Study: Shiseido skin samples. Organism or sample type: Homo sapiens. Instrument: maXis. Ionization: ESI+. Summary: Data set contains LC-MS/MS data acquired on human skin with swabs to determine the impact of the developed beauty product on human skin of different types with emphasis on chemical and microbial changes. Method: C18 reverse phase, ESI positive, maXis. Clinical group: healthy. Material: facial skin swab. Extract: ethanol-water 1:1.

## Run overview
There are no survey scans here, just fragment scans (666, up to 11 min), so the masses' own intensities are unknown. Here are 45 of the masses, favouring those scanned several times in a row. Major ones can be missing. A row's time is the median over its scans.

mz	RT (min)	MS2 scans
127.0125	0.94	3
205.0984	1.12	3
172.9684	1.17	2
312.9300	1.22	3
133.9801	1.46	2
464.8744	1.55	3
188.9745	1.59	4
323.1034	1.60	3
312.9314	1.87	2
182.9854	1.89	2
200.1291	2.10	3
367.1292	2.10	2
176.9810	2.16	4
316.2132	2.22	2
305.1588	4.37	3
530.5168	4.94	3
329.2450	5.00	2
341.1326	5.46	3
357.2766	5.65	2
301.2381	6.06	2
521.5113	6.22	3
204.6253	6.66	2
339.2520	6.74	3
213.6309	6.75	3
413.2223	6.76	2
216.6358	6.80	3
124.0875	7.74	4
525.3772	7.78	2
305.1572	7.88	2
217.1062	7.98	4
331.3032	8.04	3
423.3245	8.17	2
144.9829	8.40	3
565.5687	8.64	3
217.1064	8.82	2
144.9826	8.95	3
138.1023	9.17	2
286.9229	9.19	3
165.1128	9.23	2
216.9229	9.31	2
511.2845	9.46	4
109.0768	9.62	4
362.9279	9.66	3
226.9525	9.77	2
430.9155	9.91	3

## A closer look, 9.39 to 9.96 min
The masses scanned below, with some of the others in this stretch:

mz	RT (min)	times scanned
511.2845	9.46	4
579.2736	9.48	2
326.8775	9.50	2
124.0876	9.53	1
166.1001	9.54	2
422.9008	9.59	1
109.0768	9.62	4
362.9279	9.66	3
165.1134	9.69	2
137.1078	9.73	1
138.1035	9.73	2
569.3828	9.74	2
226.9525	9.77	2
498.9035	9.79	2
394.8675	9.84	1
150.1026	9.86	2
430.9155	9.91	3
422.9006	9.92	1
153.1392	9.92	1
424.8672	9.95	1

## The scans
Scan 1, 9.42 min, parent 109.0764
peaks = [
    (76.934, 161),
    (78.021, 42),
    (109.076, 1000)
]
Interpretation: Ion formula probably C6H9N2+. May be an in-source fragment.

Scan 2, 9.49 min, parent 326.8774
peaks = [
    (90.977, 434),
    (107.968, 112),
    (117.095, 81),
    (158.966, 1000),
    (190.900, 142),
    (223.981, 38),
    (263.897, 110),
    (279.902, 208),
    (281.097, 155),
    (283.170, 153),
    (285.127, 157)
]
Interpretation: Reads as inorganic or metal-containing ion. A better scan would help confirm this. Estimated probability 0.73.

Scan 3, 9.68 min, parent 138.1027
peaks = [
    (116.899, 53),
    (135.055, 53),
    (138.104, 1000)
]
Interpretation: Ion formula probably C7H12N3+. A better scan would help confirm this.

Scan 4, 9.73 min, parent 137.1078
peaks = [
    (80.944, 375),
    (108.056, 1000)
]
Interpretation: Composition C8H13N2+; not identified further. A better scan would help confirm this.

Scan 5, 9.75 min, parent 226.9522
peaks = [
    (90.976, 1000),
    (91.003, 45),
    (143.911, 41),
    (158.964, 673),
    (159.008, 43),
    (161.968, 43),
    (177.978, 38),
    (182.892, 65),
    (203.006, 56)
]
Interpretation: Reads as salt cluster ion. Estimated probability 0.80.

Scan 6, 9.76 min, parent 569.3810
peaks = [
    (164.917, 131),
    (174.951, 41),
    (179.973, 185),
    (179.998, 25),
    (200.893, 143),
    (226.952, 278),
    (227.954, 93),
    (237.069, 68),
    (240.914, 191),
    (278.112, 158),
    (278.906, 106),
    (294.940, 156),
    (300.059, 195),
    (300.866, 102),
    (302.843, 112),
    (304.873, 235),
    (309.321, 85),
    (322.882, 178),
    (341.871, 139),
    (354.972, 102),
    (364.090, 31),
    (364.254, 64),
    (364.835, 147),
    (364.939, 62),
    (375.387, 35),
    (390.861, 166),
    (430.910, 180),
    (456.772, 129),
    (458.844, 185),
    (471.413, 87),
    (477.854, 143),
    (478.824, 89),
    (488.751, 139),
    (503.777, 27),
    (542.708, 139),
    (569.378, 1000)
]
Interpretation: Ion formula probably C33H54NaO6+. This ion alone may not settle the call. Some main peaks are unassigned, so the spectrum may be mixed.

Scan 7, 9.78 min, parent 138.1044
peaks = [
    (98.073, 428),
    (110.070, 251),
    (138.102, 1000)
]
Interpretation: Likely formula C7H11N3 ([M+H]+, ion C7H12N3+). A better scan would help confirm this. Estimated probability 0.82.
Peak formulas, by exact mass: 138.102 C7H12N3+ precursor | 110.070 C5H8N3+ (loss of C2H4) | 98.073 C4H8N3+ (loss of C3H4)

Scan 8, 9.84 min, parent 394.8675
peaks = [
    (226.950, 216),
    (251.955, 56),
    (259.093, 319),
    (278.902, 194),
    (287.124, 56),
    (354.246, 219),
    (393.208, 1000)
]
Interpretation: Likely salt cluster ion: C3H7O8Cl2Na5K+. A better scan would help confirm this. Estimated probability 0.89.

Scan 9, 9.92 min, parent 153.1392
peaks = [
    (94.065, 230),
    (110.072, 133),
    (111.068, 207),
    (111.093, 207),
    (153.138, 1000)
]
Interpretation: Composition C9H17N2+; not identified further. Estimated probability 0.96.
Peak formulas, by exact mass: 153.138 C9H17N2+ precursor | 111.093 C6H11N2+ (loss of C3H6) | 94.065 C6H8N+ (loss of C3H9N)

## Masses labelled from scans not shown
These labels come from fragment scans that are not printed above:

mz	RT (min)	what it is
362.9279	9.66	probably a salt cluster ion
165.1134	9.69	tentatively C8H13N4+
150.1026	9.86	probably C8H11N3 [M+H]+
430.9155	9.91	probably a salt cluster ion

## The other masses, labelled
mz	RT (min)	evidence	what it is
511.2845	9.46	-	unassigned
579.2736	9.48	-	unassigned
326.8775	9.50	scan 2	probably an inorganic or metal-containing ion
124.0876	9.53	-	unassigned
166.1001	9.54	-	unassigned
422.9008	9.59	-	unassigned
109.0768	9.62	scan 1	tentatively C6H9N2+
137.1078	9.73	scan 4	probably C8H13N2+
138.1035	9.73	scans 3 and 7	probably C7H11N3 [M+H]+
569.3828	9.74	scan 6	tentatively C33H54NaO6+ (the spectrum may be mixed)
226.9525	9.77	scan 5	probably a salt cluster ion
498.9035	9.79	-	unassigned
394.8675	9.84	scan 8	probably a salt cluster ion
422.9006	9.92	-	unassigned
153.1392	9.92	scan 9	C9H17N2+
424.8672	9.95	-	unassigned